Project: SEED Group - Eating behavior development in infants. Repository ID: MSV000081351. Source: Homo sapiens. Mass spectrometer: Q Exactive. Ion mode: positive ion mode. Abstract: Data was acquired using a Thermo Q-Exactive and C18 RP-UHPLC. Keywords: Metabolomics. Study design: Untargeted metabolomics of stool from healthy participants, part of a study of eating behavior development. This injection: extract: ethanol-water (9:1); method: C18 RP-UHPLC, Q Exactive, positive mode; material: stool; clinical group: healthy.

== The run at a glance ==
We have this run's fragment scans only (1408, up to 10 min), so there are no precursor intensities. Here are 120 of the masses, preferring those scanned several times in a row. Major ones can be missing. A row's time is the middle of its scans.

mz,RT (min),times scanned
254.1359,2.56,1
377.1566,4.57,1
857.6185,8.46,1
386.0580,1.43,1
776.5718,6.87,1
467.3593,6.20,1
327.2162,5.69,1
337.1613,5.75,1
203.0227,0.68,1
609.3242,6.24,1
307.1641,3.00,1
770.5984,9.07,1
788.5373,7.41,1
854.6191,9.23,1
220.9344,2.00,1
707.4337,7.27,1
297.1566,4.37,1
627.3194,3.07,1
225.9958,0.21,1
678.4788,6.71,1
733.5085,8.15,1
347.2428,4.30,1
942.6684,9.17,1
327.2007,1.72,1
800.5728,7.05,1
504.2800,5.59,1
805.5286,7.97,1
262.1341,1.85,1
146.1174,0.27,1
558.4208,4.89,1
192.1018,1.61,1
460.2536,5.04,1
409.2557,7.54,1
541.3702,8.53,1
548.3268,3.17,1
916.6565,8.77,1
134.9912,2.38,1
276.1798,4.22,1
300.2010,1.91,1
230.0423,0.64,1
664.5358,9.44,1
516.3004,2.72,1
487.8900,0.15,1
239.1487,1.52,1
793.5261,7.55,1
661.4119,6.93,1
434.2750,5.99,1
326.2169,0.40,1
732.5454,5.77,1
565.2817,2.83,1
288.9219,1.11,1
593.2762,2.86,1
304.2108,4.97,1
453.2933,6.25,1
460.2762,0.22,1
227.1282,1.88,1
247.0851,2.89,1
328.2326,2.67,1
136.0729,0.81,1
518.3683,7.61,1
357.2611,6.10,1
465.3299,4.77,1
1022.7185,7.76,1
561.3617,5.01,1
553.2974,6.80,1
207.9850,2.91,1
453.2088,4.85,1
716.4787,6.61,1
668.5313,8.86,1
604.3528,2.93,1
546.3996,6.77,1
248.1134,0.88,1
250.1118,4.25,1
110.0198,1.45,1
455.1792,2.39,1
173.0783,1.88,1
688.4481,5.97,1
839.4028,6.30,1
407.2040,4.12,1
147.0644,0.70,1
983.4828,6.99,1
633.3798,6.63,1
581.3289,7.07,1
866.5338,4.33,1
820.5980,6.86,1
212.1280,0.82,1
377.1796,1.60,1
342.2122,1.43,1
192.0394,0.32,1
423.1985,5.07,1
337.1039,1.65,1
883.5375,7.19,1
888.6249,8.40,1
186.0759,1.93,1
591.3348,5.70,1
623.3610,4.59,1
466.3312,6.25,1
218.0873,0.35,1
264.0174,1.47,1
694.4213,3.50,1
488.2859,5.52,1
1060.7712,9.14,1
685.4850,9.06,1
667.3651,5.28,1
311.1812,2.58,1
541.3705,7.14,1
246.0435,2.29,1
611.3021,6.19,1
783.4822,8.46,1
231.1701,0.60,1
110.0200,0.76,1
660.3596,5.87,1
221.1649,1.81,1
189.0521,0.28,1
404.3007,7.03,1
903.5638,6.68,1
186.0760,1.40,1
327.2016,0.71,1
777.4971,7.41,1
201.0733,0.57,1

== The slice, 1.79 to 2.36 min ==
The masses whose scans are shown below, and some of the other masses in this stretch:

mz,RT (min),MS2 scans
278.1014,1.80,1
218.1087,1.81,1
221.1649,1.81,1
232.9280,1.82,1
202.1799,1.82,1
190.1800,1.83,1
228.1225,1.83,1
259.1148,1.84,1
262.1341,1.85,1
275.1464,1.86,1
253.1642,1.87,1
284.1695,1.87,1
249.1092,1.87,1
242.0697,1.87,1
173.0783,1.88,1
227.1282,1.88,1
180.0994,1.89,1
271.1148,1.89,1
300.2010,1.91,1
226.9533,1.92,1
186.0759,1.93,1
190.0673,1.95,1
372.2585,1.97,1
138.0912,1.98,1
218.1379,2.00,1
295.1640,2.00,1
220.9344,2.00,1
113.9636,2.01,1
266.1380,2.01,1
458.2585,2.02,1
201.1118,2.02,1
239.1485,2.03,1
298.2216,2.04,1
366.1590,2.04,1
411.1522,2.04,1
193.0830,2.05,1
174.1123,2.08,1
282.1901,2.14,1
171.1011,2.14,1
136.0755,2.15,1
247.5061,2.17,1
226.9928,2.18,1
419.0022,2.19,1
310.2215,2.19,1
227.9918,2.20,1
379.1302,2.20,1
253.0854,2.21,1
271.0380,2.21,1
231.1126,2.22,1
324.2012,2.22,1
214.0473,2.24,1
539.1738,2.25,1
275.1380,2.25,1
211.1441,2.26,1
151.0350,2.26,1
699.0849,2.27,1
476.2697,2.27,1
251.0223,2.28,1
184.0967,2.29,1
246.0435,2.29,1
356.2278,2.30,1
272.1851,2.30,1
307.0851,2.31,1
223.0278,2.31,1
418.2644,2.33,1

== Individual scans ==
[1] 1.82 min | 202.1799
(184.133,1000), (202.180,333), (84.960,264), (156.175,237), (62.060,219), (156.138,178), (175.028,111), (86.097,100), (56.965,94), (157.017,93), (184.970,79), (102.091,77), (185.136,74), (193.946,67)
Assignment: C11H24NO2+; most likely C11H23NO2 as [M+H]+. No structure assigned. Some main peaks are unassigned, so the spectrum may be mixed.

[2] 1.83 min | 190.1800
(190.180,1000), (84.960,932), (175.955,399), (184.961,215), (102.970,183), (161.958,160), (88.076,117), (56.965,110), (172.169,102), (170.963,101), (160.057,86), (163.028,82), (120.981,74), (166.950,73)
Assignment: C10H24NO2+; most likely C10H20O2 as [M+NH4]+. No structure assigned. Some main peaks are unassigned, so the spectrum may be mixed.

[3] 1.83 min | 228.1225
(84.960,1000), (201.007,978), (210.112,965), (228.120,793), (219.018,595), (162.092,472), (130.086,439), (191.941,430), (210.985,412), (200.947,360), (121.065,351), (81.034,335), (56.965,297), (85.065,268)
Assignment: Precursor loses H2O to 210.112. By mass alone: 130.086 C6H12NO2+, 121.065 C8H9O+, 85.065 C5H9O+, 81.034 C5H5O+. Formula: undetermined. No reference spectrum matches.

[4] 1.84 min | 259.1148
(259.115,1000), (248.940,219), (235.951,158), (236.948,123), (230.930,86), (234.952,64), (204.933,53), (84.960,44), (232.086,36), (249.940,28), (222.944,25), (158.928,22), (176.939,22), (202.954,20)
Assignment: Reads as inorganic or metal-containing ion.

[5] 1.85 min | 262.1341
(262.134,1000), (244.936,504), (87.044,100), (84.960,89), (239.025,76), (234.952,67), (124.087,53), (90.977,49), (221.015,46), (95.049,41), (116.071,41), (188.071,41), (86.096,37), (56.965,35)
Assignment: By mass alone: 124.087 C6H10N3+. Formula: undetermined. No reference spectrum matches.

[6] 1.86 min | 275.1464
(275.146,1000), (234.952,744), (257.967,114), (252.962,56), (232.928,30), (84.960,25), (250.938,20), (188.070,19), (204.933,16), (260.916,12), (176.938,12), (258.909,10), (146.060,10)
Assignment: The ion is C11H24NaO6+. This ion alone may not settle the call.

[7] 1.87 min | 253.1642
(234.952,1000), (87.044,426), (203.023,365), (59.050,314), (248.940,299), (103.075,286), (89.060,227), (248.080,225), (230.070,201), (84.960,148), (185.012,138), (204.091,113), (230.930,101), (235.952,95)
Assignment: The ion is C11H25O6+. Some main peaks are unassigned, so the spectrum may be mixed.

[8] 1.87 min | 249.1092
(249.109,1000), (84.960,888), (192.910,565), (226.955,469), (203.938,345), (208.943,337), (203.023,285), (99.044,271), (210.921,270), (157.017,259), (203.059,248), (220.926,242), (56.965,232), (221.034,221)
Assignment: Ion formula probably C12H18NaO4+. This ion alone may not settle the call. Some main peaks are unassigned, so the spectrum may be mixed.

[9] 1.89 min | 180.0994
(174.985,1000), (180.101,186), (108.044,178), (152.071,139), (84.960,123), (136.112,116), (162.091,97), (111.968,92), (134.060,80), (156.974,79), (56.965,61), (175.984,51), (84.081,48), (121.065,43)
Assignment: Ion formula probably C8H15NNaO2+. This ion alone may not settle the call. Some main peaks are unassigned, so the spectrum may be mixed.

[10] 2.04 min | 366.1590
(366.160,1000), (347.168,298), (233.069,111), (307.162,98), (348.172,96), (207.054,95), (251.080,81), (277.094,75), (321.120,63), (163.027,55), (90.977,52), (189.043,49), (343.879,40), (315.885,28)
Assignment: Formula: undetermined. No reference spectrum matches.

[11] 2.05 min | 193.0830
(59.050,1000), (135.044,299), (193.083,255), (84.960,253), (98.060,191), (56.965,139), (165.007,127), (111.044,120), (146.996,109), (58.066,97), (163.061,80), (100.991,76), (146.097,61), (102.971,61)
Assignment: Ion formula probably C9H14NaO3+. This ion alone may not settle the call.
Peak formulas, by exact mass:
  193.083 precursor
  111.044 C6H7O2+ (loss of C3H7NaO)
  59.050 C3H7O+

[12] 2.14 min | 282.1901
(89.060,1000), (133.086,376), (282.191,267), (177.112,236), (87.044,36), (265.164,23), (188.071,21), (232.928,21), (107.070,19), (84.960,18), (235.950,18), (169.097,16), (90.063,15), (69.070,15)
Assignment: [M+NH4]+ of C12H24O6, probably 18-Crown-6, C1COCCOCCOCCOCCOCCO1. Likely class: Organooxygen compounds.
Peak formulas, by exact mass:
  282.191 precursor
  177.112 C8H17O4+
  89.060 C4H9O2+
Possible structures for C12H24O6 [M+NH4]+ (probability):
  18-Crown-6, C1COCCOCCOCCOCCOCCO1 (79%)
  something else (21%)

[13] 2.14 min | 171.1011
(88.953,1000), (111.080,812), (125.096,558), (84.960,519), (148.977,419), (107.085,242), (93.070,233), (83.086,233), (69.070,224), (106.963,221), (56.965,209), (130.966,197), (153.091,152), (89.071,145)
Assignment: C9H15O3+; most likely C9H14O3 as [M+H]+. No structure assigned. Some main peaks are unassigned, so the spectrum may be mixed.

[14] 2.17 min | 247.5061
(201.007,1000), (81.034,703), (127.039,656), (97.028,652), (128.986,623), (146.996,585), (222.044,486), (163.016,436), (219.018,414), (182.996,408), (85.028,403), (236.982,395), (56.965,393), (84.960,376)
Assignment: Formula: undetermined. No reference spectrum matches.

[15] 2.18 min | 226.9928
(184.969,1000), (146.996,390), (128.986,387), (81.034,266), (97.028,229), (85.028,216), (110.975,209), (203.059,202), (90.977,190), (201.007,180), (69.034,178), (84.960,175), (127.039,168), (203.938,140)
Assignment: Formula: undetermined. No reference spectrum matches.

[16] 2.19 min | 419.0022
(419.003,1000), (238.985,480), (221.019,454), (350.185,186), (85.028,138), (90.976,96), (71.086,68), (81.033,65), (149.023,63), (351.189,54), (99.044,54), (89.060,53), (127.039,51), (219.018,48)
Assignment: [M+Na]+ of C12H19Cl3O8; a weak lead is Sucralose, OCC1OC(OC2(CCl)OC(CCl)C(O)C2O)C(O)C(O)C1Cl or something close to it. A better scan would help confirm this.
Peak formulas, by exact mass:
  419.003 precursor
  238.985 C6H10Cl2NaO4+
  221.019 C6H11ClNaO5+
  149.023 C8H5O3+
  127.039 C6H7O3+
  99.044 C5H7O2+
  89.060 C4H9O2+
  85.028 C4H5O2+
  81.033 C5H5O+
  71.086 C5H11+
Possible structures for C12H19Cl3O8 [M+Na]+ (probability):
  Sucralose, OCC1OC(OC2(CCl)OC(CCl)C(O)C2O)C(O)C(O)C1Cl (5%)
  OCC1(OC2OC(CCl)C(Cl)C(O)C2O)OC(CCl)C(O)C1O (3%)
  OCC1OC(CCl)(OC2OC(CCl)C(Cl)C(O)C2O)C(O)C1O (3%)
  something else (89%)

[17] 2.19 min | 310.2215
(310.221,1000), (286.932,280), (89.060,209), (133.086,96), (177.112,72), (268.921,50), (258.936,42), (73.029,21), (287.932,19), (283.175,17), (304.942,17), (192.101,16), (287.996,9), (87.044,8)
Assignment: Ion formula probably C14H32NO6+. A better scan would help confirm this.
Peak formulas, by exact mass:
  310.221 precursor
  177.112 C8H17O4+
  89.060 C4H9O2+
  73.029 C3H5O2+

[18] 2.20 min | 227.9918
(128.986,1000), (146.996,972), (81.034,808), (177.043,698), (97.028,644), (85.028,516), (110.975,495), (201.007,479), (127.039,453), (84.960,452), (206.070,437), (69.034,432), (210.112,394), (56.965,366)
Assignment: Formula: undetermined. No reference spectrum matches.

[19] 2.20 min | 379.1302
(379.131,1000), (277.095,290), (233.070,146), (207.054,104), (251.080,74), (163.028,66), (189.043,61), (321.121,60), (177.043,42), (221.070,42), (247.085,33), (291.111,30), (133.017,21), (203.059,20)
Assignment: Reads as metal adduct ion.

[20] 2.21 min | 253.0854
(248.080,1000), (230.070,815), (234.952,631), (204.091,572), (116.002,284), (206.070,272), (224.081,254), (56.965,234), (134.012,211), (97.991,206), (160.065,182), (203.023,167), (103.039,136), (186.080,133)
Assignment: Probably not a sample metabolite as such: calcium adduct ion, CaC10H17N2O3+.

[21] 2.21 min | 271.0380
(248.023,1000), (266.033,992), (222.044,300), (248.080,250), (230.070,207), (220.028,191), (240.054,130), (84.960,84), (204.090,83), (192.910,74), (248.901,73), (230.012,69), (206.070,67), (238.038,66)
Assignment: Reads as metal adduct ion.

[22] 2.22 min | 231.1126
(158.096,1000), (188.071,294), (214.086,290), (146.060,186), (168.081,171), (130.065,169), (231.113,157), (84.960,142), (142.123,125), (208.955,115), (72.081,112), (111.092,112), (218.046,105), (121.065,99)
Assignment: Level 3: C13H14N2O2 | [M+H]+ | Tetrahydroharman-3-carboxylic acid or isomer | c1ccc2[nH]c3c(c2c1)CC(C(=O)O)NC3C. Belongs to Alkaloids and derivatives / Harmala alkaloids.
Peak formulas, by exact mass:
  231.113 precursor
  214.086 C13H12NO2+ (loss of NH3)
  188.071 C11H10NO2+ (loss of C2H5N)
  168.081 C12H10N+ (loss of CH5NO2)
  158.096 C11H12N+ (loss of C2H3NO2)
  146.060 C9H8NO+ (loss of C4H7NO)
  130.065 C9H8N+

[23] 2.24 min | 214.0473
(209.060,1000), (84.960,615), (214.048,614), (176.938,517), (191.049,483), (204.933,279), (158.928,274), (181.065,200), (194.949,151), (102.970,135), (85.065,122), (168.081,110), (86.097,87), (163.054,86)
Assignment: Ion formula probably C10H9NNaO3+. This ion alone may not settle the call. Some main peaks are unassigned, so the spectrum may be mixed.

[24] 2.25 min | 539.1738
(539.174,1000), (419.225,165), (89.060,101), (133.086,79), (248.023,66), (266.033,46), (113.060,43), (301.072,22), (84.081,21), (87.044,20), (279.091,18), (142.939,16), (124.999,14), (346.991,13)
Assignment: By mass alone: 113.060 C6H9O2+, 89.060 C4H9O2+, 87.044 C4H7O2+, 84.081 C5H10N+. Often a marker: 89.060 (polyethylene glycol unit); isomers are possible. Formula: undetermined. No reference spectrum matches.

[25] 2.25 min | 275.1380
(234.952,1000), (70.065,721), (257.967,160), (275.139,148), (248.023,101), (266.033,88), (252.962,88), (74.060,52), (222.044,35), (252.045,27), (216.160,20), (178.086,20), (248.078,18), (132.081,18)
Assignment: The ion is C15H19N2O3+. A better scan would help confirm this. Some main peaks are unassigned, so the spectrum may be mixed.

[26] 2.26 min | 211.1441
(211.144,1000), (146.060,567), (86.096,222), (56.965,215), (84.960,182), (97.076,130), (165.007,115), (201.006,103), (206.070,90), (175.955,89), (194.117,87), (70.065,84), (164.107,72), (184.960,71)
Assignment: Ion formula probably C11H19N2O2+.

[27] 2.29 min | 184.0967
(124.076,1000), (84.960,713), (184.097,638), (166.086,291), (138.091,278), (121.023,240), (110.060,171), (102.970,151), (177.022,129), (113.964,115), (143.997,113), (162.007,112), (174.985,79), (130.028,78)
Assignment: The ion is C9H14NO3+.
Peak formulas, by exact mass:
  184.097 precursor
  166.086 C9H12NO2+ (loss of H2O)
  138.091 C8H12NO+ (loss of CH2O2)
  124.076 C7H10NO+ (loss of C2H4O2)
  110.060 C6H8NO+ (loss of C3H6O2)

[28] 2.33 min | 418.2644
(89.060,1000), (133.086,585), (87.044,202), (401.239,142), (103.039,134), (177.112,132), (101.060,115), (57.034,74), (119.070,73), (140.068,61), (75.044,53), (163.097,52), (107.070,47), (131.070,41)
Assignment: C17H40NO10+; most likely C17H36O10 as [M+NH4]+. No structure assigned.
Peak formulas, by exact mass:
  401.239 C17H37O10+ (loss of NH3)
  177.112 C8H17O4+
  163.097 C7H15O4+
  131.070 C6H11O3+
  119.070 C5H11O3+
  107.070 C4H11O3+
  103.039 C4H7O3+
  101.060 C5H9O2+
  89.060 C4H9O2+
  87.044 C4H7O2+
  75.044 C3H7O2+
  57.034 C3H5O+

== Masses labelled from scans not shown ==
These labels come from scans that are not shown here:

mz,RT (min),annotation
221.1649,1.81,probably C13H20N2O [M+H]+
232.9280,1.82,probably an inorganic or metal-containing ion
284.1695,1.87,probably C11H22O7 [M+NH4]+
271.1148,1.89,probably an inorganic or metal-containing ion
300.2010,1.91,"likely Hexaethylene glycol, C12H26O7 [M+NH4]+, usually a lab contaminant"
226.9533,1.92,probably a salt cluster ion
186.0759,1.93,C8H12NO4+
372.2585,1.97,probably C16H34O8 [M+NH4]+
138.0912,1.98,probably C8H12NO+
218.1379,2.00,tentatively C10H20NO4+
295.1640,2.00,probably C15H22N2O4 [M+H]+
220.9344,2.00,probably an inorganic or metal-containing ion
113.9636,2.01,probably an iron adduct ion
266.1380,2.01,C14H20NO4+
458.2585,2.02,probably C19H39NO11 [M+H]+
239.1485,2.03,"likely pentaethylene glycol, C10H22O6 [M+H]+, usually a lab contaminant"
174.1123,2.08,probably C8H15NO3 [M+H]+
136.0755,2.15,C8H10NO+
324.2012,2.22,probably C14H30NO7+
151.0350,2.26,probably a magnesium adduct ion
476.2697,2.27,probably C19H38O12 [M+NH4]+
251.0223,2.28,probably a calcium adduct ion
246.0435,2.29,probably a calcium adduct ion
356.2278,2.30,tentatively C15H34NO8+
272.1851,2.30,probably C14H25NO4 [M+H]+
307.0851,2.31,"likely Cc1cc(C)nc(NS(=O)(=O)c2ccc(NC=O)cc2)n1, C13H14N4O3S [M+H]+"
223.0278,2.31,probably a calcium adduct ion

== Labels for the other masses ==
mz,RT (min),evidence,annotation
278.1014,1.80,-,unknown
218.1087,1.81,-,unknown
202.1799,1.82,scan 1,probably C11H23NO2 [M+H]+ (the spectrum may be mixed)
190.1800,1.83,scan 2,probably C10H20O2 [M+NH4]+ (the spectrum may be mixed)
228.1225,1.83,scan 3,unknown
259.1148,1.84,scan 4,probably an inorganic or metal-containing ion
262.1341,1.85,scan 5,unknown
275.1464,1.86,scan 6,probably C11H24NaO6+
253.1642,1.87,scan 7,probably C11H25O6+ (the spectrum may be mixed)
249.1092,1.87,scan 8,tentatively C12H18NaO4+ (the spectrum may be mixed)
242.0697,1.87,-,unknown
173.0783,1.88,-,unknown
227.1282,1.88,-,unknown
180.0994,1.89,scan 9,tentatively C8H15NNaO2+ (the spectrum may be mixed)
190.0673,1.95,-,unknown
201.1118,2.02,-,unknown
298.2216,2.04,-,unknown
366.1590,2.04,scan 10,unknown
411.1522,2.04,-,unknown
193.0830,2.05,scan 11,tentatively C9H14NaO3+
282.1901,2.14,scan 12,"likely 18-Crown-6, C12H24O6 [M+NH4]+, usually a lab contaminant"
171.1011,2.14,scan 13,probably C9H14O3 [M+H]+ (the spectrum may be mixed)
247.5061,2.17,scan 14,unknown
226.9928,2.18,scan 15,unknown
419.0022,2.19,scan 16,"tentatively Sucralose or an isomer, C12H19Cl3O8 [M+Na]+"
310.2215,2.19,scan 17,tentatively C14H32NO6+
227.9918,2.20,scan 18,unknown
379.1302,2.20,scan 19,probably a metal adduct ion
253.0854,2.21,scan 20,probably a calcium adduct ion
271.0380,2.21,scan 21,probably a metal adduct ion
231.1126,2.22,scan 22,"tentatively Tetrahydroharman-3-carboxylic acid or an isomer, C13H14N2O2 [M+H]+"
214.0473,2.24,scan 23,tentatively C10H9NNaO3+ (the spectrum may be mixed)
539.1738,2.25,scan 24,unknown
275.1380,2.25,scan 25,probably C15H19N2O3+ (the spectrum may be mixed)
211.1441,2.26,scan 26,tentatively C11H19N2O2+
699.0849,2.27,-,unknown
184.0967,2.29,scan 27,C9H14NO3+
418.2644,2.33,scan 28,"probably C17H36O10 [M+NH4]+, in a PEG-type series, so probably a contaminant"